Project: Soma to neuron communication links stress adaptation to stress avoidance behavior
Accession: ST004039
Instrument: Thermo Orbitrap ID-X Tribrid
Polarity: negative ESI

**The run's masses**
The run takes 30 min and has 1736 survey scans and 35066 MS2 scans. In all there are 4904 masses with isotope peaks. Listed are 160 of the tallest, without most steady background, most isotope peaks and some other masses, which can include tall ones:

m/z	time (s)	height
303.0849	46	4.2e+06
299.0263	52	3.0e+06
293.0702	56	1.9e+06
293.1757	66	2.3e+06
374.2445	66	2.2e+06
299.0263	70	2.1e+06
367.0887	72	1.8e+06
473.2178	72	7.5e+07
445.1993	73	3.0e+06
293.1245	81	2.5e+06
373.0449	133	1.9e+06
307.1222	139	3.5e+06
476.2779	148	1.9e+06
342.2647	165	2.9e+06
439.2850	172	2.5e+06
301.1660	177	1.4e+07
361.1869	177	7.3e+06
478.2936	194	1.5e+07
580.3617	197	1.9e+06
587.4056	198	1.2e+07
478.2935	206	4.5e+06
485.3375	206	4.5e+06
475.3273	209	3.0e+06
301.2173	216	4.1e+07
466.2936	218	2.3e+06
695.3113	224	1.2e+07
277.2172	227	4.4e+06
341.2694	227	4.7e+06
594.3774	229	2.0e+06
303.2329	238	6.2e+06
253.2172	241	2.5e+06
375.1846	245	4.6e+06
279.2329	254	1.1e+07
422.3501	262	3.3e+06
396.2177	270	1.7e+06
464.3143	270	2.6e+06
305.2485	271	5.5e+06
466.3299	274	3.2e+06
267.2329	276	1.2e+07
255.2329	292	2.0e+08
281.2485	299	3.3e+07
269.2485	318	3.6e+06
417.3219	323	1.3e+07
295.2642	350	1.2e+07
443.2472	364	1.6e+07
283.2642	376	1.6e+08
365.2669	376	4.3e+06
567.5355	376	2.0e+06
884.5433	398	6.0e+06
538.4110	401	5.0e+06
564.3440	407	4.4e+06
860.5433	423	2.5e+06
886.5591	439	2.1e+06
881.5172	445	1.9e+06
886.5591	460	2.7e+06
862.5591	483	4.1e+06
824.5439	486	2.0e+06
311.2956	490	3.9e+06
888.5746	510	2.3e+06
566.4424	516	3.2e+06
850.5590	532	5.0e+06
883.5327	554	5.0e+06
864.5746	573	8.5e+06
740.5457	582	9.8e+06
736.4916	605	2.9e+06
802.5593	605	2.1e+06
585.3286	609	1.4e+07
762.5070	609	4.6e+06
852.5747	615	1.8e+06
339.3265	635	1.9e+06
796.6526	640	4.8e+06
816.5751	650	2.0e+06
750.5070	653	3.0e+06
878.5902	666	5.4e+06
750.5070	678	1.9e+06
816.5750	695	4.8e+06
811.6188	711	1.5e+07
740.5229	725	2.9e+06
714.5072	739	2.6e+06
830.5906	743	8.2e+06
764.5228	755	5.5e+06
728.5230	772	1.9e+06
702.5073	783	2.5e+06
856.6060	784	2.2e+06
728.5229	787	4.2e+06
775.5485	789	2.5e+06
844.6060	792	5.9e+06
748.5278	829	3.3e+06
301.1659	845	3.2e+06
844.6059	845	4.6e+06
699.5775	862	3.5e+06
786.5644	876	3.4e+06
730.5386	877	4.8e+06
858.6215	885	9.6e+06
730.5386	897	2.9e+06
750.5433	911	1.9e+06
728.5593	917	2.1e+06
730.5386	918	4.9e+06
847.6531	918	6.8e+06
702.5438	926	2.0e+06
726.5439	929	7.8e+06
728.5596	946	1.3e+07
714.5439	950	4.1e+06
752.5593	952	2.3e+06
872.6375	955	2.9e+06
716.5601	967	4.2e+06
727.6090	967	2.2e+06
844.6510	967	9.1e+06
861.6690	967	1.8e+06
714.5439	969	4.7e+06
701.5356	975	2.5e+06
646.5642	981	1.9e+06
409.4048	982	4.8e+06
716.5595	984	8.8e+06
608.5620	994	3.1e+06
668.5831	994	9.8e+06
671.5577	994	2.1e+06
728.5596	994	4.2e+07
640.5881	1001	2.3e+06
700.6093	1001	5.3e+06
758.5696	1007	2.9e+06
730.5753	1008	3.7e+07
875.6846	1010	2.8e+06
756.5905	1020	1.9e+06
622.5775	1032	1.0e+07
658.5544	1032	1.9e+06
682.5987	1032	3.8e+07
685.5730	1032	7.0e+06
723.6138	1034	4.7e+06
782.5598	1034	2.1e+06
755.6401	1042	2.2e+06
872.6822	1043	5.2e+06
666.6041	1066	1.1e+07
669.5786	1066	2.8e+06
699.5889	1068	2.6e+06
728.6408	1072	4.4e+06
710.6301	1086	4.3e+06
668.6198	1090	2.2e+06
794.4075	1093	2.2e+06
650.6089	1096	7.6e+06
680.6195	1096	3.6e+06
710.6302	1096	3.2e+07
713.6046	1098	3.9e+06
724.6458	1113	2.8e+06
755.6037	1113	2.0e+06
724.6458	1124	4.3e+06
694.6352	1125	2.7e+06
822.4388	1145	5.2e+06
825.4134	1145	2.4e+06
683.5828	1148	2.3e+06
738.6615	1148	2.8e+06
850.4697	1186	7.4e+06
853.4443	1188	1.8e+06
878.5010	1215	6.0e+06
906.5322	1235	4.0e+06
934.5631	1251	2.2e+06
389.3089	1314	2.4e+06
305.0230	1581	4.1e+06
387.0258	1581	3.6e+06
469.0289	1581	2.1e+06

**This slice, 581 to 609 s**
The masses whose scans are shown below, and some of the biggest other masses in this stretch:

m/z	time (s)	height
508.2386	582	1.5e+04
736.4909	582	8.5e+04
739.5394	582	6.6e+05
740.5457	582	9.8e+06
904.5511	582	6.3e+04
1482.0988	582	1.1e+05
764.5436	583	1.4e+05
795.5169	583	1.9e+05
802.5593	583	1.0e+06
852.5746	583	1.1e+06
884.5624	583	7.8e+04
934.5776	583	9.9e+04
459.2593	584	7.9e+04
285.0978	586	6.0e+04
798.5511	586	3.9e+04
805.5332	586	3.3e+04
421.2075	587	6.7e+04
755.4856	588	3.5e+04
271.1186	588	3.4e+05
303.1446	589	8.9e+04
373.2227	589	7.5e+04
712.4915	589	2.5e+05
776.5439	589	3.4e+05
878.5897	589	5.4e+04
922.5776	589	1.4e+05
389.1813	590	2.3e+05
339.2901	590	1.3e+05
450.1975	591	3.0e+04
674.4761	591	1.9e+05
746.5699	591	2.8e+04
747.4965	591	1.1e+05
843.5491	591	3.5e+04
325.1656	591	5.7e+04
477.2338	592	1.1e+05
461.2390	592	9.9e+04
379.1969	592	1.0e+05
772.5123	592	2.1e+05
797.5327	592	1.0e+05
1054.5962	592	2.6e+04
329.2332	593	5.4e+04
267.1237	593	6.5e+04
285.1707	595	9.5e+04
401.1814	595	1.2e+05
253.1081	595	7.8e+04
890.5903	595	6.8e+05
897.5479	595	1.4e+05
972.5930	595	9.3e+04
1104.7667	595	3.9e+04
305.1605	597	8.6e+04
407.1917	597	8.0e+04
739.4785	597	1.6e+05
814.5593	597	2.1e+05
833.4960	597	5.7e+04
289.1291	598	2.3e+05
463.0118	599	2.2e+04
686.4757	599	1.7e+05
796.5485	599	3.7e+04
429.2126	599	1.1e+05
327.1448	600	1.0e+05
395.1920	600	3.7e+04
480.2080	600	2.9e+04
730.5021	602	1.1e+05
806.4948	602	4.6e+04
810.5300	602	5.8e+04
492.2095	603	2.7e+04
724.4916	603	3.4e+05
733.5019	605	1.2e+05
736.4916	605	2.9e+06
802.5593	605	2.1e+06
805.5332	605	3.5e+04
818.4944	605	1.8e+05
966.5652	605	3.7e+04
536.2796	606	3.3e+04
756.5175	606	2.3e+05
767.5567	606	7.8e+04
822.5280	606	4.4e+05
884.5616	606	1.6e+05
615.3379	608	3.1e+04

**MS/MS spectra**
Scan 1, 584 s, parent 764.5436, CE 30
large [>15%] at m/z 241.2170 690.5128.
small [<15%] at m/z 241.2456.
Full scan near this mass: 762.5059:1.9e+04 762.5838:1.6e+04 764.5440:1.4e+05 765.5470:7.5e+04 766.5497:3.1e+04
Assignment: Ion C40H79NO10P-, likely [M+HCOO]- of C39H78NO8P; structure open. Estimated probability 0.87.
Peaks:
241.2170 C15H29O2-

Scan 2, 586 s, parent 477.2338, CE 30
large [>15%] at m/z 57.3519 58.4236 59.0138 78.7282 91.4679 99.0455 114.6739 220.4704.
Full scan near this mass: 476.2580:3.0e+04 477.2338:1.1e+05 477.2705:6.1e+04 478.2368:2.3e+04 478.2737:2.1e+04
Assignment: The ion is C22H37O11-. A better scan would help confirm this. Estimated probability 0.94.
Peaks:
99.0455 C5H7O2-
59.0138 C2H3O2-

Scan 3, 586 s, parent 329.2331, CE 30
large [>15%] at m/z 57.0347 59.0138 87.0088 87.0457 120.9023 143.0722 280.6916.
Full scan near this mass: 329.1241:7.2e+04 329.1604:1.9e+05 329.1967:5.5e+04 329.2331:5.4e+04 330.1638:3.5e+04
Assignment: Tentative composition C18H33O5-. Estimated probability 0.57. The spectrum may be mixed.
Peaks:
143.0722 C7H11O3-
87.0457 C4H7O2-
87.0088 C3H3O3-
59.0138 C2H3O2-
57.0347 C3H5O-

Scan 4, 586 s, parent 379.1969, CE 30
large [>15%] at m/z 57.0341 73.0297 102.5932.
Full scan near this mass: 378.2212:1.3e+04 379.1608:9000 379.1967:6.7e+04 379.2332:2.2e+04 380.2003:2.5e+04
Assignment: The ion is C17H31O9-. Another ion of the same compound would help confirm this. Estimated probability 0.93.
Peaks:
73.0297 C3H5O2-
57.0341 C3H5O-

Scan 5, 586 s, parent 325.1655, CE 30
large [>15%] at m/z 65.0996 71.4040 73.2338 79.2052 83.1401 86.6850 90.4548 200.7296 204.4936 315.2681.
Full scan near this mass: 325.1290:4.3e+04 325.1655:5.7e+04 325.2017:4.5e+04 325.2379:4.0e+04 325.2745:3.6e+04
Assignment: Tentative composition C17H25O6-. Another ion of the same compound would help confirm this. Much of the strong signal is not assigned to this ion. The spectrum may be mixed.

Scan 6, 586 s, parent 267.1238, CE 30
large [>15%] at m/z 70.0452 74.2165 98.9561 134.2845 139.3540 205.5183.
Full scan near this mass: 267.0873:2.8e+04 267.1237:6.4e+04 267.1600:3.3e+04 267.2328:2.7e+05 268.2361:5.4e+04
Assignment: Tentative composition C14H19O5-. A better scan would help confirm this. The spectrum may be mixed.

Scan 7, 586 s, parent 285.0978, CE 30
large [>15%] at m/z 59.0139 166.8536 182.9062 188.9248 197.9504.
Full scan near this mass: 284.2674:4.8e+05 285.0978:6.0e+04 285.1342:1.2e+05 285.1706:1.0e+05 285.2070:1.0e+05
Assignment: Tentative composition C13H17O7-. The spectrum may be mixed.

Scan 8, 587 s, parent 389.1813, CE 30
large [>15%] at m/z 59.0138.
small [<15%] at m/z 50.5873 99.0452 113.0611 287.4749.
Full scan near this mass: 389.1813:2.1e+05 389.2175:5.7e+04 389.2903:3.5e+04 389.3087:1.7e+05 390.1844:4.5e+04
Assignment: The ion is C18H29O9-. Estimated probability 0.99. The spectrum may be mixed.
Peaks:
113.0611 C6H9O2-
99.0452 C5H7O2-
59.0138 C2H3O2-

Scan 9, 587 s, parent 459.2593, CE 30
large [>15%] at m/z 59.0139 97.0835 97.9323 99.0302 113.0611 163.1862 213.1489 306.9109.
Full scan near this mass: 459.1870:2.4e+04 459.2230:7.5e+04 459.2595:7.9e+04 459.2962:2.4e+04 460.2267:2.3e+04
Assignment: Tentative composition C23H39O9-. Estimated probability 0.77. The spectrum may be mixed.
Peaks:
213.1489 C12H21O3-
113.0611 C6H9O2-
59.0139 C2H3O2-

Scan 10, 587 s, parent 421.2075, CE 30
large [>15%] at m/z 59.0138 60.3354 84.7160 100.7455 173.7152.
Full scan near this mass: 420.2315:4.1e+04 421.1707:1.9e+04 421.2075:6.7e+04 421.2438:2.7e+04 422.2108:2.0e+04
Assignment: The ion is C19H33O10-. Another ion of the same compound would help confirm this. Much of the strong signal is not assigned to this ion. The spectrum may be mixed.

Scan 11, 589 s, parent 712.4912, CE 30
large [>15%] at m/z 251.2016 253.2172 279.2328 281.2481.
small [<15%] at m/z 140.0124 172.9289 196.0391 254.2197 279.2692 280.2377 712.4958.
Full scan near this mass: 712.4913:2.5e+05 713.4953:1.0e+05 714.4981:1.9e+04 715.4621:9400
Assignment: Lipid: PE 34:3 (C39H72NO8P, [M-H]-). Sum composition; the individual chains are not resolved.
Peaks:
712.4958 precursor
281.2481 C18H33O2-
279.2692 C19H35O-
279.2328 C18H31O2-
253.2172 C16H29O2-
251.2016 C16H27O2-
140.0124 C2H7NO4P-

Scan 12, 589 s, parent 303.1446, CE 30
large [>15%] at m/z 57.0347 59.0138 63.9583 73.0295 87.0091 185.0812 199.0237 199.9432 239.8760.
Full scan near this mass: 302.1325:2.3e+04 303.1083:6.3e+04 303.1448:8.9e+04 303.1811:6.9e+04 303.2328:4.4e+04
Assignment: Tentative composition C14H23O7-. Estimated probability 0.81. The spectrum may be mixed.
Peaks:
185.0812 C9H13O4-
87.0091 C3H3O3-
73.0295 C3H5O2-
59.0138 C2H3O2-
57.0347 C3H5O-

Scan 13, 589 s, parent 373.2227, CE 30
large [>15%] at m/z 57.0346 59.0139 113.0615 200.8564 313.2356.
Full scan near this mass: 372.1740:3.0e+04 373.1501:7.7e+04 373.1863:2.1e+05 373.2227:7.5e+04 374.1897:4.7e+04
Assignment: Tentative composition C19H33O7-. Estimated probability 0.77. The spectrum may be mixed.
Peaks:
113.0615 C6H9O2-
59.0139 C2H3O2-
57.0346 C3H5O-

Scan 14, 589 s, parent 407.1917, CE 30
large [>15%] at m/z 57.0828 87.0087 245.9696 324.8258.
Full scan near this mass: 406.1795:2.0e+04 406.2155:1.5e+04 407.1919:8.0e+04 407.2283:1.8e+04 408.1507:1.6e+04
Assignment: Tentative composition C18H31O10-. Much of the strong signal is not assigned to this ion.

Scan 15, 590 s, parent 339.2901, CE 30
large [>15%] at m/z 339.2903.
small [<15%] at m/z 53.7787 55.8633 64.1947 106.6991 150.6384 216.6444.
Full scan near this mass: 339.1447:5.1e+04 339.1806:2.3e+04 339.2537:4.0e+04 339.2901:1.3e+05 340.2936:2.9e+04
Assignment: Tentative composition C21H39O3-. A better scan would help confirm this. The spectrum may be mixed.

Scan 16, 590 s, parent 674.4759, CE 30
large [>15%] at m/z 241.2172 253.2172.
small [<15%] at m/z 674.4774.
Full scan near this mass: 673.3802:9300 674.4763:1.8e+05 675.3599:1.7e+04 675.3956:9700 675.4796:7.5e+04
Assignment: Ion C36H69NO8P-, likely [M-H]- of C36H70NO8P; structure open. Estimated probability 0.99.
Peaks:
674.4774 precursor
253.2172 C16H29O2-
241.2172 C15H29O2-

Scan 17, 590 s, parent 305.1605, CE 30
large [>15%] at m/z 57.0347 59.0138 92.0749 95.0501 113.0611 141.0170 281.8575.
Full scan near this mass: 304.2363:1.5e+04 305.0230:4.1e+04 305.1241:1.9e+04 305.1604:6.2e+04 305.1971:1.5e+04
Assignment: Tentative composition C14H25O7-. A better scan would help confirm this. Estimated probability 0.83. The spectrum may be mixed.
Peaks:
113.0611 C6H9O2-
95.0501 C6H7O-
59.0138 C2H3O2-
57.0347 C3H5O-

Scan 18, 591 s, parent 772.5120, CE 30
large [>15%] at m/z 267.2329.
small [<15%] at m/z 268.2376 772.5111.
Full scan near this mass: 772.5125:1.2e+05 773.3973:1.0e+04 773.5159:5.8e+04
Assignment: Tentative composition C41H75NO10P-. Estimated probability 0.89. Class: Glycerophospholipids. A better scan would help confirm this.
Peaks:
772.5111 precursor
267.2329 C17H31O2-

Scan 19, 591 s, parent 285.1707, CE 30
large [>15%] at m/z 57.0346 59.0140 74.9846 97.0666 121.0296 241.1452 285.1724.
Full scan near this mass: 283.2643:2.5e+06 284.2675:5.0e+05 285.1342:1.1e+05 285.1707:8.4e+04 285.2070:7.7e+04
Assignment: Tentative composition C15H25O5-. Estimated probability 0.54. The spectrum may be mixed.
Peaks:
285.1724 precursor
241.1452 C13H21O4-
121.0296 C7H5O2-
97.0666 C6H9O-
59.0140 C2H3O2-
57.0346 C3H5O-

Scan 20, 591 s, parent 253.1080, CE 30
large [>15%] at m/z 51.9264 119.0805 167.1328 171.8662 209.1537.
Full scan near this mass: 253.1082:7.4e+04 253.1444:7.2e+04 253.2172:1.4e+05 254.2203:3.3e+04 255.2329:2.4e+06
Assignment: Tentative composition C13H17O5-. Another ion of the same compound would help confirm this. The spectrum may be mixed.

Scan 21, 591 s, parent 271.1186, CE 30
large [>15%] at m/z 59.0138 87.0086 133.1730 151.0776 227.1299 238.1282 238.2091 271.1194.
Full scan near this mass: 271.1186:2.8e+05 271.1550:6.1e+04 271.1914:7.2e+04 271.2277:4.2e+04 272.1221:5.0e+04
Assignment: Tentative composition C13H19O6-.

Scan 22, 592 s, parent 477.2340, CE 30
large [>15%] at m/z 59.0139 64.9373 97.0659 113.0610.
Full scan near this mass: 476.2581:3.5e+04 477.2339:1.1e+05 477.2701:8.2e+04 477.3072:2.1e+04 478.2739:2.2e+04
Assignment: The ion is C22H37O11-. A better scan would help confirm this. Estimated probability 0.93. The spectrum may be mixed.
Peaks:
113.0610 C6H9O2-
97.0659 C6H9O-
59.0139 C2H3O2-

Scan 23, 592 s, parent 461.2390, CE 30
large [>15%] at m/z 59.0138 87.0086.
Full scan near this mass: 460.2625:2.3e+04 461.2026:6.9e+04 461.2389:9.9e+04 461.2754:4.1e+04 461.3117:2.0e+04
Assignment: The ion is C22H37O10-. A better scan would help confirm this. Estimated probability 0.95. The spectrum may be mixed.
Peaks:
87.0086 C3H3O3-
59.0138 C2H3O2-

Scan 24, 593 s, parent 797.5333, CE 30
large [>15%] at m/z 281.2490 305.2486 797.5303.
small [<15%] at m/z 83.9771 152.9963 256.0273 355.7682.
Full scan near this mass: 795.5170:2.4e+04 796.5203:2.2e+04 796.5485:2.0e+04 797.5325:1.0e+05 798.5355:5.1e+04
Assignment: Lipid: PG 18:1_20:3 (C44H79O10P, [M-H]-). Double-bond positions are not determined.
Peaks:
797.5303 precursor
305.2486 C20H33O2-
281.2490 C18H33O2-
152.9963 C3H6O5P-

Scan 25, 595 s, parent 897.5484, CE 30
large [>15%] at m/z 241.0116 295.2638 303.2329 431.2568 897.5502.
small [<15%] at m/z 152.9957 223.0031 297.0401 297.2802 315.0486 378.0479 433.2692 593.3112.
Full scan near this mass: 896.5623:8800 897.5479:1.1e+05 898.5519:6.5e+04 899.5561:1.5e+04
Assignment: Fragments are those of a phosphatidylinositol. Mass fits PI 19:1_20:4, C48H83O13P, as [M-H]-. Double-bond positions are not determined.
Peaks:
897.5502 precursor
593.3112 C28H50O11P-
431.2568 C22H40O6P-
315.0486 C9H16O10P-
303.2329 C20H31O2-
297.2802 C19H37O2-
297.0401 C16H9O6-
295.2638 C19H35O2-
241.0116 C6H10O8P-
152.9957 C3H6O5P-

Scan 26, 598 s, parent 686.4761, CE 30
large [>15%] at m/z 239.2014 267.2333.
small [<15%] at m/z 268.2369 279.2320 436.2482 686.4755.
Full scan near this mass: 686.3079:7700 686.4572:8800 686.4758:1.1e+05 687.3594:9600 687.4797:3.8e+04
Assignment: Ion C37H69NO8P-, likely [M-H]- of C37H70NO8P; structure open. Estimated probability 0.98.
Peaks:
686.4755 precursor
436.2482 C20H39NO7P-
279.2320 C18H31O2-
267.2333 C17H31O2-
239.2014 C15H27O2-

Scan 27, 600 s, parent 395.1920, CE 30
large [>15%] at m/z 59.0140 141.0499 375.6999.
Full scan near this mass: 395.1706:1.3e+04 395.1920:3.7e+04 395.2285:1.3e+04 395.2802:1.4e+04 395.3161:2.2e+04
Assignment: Tentative composition C17H31O10-. Another ion of the same compound would help confirm this. The spectrum may be mixed.

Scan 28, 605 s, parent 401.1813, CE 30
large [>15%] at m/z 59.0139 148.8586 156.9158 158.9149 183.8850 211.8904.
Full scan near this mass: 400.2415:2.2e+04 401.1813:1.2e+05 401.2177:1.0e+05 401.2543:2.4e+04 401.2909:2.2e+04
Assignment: Tentative composition C19H29O9-. Estimated probability 0.65. The spectrum may be mixed.
Peaks:
59.0139 C2H3O2-

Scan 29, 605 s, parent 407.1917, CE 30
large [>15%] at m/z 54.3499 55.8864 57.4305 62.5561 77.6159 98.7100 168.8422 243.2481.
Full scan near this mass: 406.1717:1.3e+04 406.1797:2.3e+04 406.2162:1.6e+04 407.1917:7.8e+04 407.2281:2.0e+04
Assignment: Tentative composition C18H31O10-. A better scan would help confirm this. Much of the strong signal is not assigned to this ion.

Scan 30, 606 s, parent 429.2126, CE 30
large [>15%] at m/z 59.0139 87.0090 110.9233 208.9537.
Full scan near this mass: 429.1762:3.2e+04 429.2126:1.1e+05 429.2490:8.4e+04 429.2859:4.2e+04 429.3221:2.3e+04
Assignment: The ion is C21H33O9-. A better scan would help confirm this. Estimated probability 0.97. The spectrum may be mixed.
Peaks:
87.0090 C3H3O3-
59.0139 C2H3O2-

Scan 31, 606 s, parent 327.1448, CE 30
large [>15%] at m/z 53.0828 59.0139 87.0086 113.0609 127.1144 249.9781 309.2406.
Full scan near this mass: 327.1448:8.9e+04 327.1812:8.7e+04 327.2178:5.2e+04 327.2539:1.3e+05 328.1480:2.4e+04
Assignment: Tentative composition C16H23O7-. A better scan would help confirm this. Estimated probability 0.83. The spectrum may be mixed.
Peaks:
113.0609 C6H9O2-
87.0086 C3H3O3-
59.0139 C2H3O2-

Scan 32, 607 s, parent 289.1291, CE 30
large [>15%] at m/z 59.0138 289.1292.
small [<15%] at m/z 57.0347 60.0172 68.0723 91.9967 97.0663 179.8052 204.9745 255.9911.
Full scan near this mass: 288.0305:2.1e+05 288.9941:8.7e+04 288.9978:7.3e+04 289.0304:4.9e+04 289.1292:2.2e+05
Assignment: Tentative composition C13H21O7-. A better scan would help confirm this. Estimated probability 0.87. The spectrum may be mixed.
Peaks:
289.1292 precursor
97.0663 C6H9O-
59.0138 C2H3O2-
57.0347 C3H5O-

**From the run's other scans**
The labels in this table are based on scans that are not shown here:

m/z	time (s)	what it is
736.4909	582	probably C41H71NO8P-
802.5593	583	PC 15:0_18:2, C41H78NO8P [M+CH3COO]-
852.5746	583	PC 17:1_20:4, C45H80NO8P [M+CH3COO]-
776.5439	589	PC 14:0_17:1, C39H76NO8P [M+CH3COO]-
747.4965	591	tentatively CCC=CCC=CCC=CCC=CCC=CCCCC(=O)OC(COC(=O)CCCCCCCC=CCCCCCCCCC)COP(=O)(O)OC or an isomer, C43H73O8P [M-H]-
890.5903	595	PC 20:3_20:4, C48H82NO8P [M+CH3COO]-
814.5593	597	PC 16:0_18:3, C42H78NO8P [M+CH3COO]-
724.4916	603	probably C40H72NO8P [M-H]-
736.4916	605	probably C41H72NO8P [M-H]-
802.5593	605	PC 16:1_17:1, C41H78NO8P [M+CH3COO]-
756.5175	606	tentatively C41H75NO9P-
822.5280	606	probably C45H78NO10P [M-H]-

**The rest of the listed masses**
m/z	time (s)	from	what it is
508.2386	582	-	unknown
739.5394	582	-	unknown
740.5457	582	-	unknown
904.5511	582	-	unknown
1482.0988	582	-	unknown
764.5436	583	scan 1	probably C39H78NO8P [M+HCOO]-
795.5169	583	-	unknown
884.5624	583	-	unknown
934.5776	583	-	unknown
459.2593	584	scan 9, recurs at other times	tentatively C23H39O9- (the spectrum may be mixed) (perhaps background, or a peak's tail)
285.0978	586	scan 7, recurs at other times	tentatively C13H17O7- (the spectrum may be mixed) (perhaps background, or a peak's tail)
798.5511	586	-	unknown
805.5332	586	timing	probably [M+NO3]- of the molecule that gives 802.5593 (PC 15:0_18:2)
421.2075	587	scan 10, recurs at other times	probably C19H33O10- (the spectrum may be mixed) (perhaps background, or a peak's tail)
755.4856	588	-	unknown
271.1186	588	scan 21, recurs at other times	tentatively C13H19O6- (perhaps background, or a peak's tail)
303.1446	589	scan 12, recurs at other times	tentatively C14H23O7- (the spectrum may be mixed) (perhaps background, or a peak's tail)
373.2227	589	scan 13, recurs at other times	tentatively C19H33O7- (the spectrum may be mixed) (perhaps background, or a peak's tail)
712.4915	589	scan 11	PE 34:3, C39H72NO8P [M-H]-
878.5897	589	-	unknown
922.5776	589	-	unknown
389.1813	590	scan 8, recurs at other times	C18H29O9- (the spectrum may be mixed) (perhaps background, or a peak's tail)
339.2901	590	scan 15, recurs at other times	tentatively C21H39O3- (the spectrum may be mixed) (perhaps background, or a peak's tail)
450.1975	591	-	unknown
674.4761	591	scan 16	probably C36H70NO8P [M-H]-
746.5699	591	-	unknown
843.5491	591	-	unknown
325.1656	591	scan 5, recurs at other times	tentatively C17H25O6- (the spectrum may be mixed) (perhaps background, or a peak's tail)
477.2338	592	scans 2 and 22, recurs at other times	probably C22H37O11- (perhaps background, or a peak's tail)
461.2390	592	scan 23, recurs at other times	probably C22H37O10- (the spectrum may be mixed) (perhaps background, or a peak's tail)
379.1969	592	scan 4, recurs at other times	probably C17H31O9- (perhaps background, or a peak's tail)
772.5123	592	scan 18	tentatively C41H75NO10P-
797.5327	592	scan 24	PG 18:1_20:3 or its isomer BMP, C44H79O10P [M-H]-
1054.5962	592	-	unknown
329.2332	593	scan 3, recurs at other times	tentatively C18H33O5- (the spectrum may be mixed) (perhaps background, or a peak's tail)
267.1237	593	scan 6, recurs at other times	tentatively C14H19O5- (the spectrum may be mixed) (perhaps background, or a peak's tail)
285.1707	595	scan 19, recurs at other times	tentatively C15H25O5- (the spectrum may be mixed) (perhaps background, or a peak's tail)
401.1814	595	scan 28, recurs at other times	tentatively C19H29O9- (the spectrum may be mixed) (perhaps background, or a peak's tail)
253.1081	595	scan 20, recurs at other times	tentatively C13H17O5- (the spectrum may be mixed) (perhaps background, or a peak's tail)
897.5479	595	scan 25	PI 19:1_20:4, C48H83O13P [M-H]-
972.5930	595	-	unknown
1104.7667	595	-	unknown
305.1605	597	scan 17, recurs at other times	tentatively C14H25O7- (the spectrum may be mixed) (perhaps background, or a peak's tail)
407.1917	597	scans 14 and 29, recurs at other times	tentatively C18H31O10- (the spectrum may be mixed) (perhaps background, or a peak's tail)
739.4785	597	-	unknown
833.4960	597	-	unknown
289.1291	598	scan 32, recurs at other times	tentatively C13H21O7- (the spectrum may be mixed) (perhaps background, or a peak's tail)
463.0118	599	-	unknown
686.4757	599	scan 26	probably C37H70NO8P [M-H]-
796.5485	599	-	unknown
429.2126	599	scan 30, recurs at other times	probably C21H33O9- (the spectrum may be mixed) (perhaps background, or a peak's tail)
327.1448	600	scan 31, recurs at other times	tentatively C16H23O7- (the spectrum may be mixed) (perhaps background, or a peak's tail)
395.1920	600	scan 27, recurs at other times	tentatively C17H31O10- (the spectrum may be mixed) (perhaps background, or a peak's tail)
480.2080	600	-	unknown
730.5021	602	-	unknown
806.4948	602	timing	probably [M-H+CH3COONa]- of the molecule that gives 724.4916 (C40H72NO8P)
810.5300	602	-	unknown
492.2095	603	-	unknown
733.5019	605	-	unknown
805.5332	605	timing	probably [M+NO3]- of the molecule that gives 802.5593 (PC 16:1_17:1)
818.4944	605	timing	probably [M-H+CH3COONa]- of the molecule that gives 736.4916 (C41H72NO8P)
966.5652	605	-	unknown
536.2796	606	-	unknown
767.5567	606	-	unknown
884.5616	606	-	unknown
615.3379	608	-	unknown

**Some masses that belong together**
- At 583 s, 2 masses probably come from one molecule, PC 15:0_18:2 (C41H78NO8P): 802.5593 [M+CH3COO]- and 805.5332 [M+NO3]-.
- At 603 s, 2 masses probably come from one molecule, C40H72NO8P: 724.4916 [M-H]- and 806.4948 [M-H+CH3COONa]-.
- At 605 s, 2 masses probably come from one molecule, PC 16:1_17:1 (C41H78NO8P): 802.5593 [M+CH3COO]- and 805.5332 [M+NO3]-.
- At 605 s, 2 masses probably come from one molecule, C41H72NO8P: 736.4916 [M-H]- and 818.4944 [M-H+CH3COONa]-.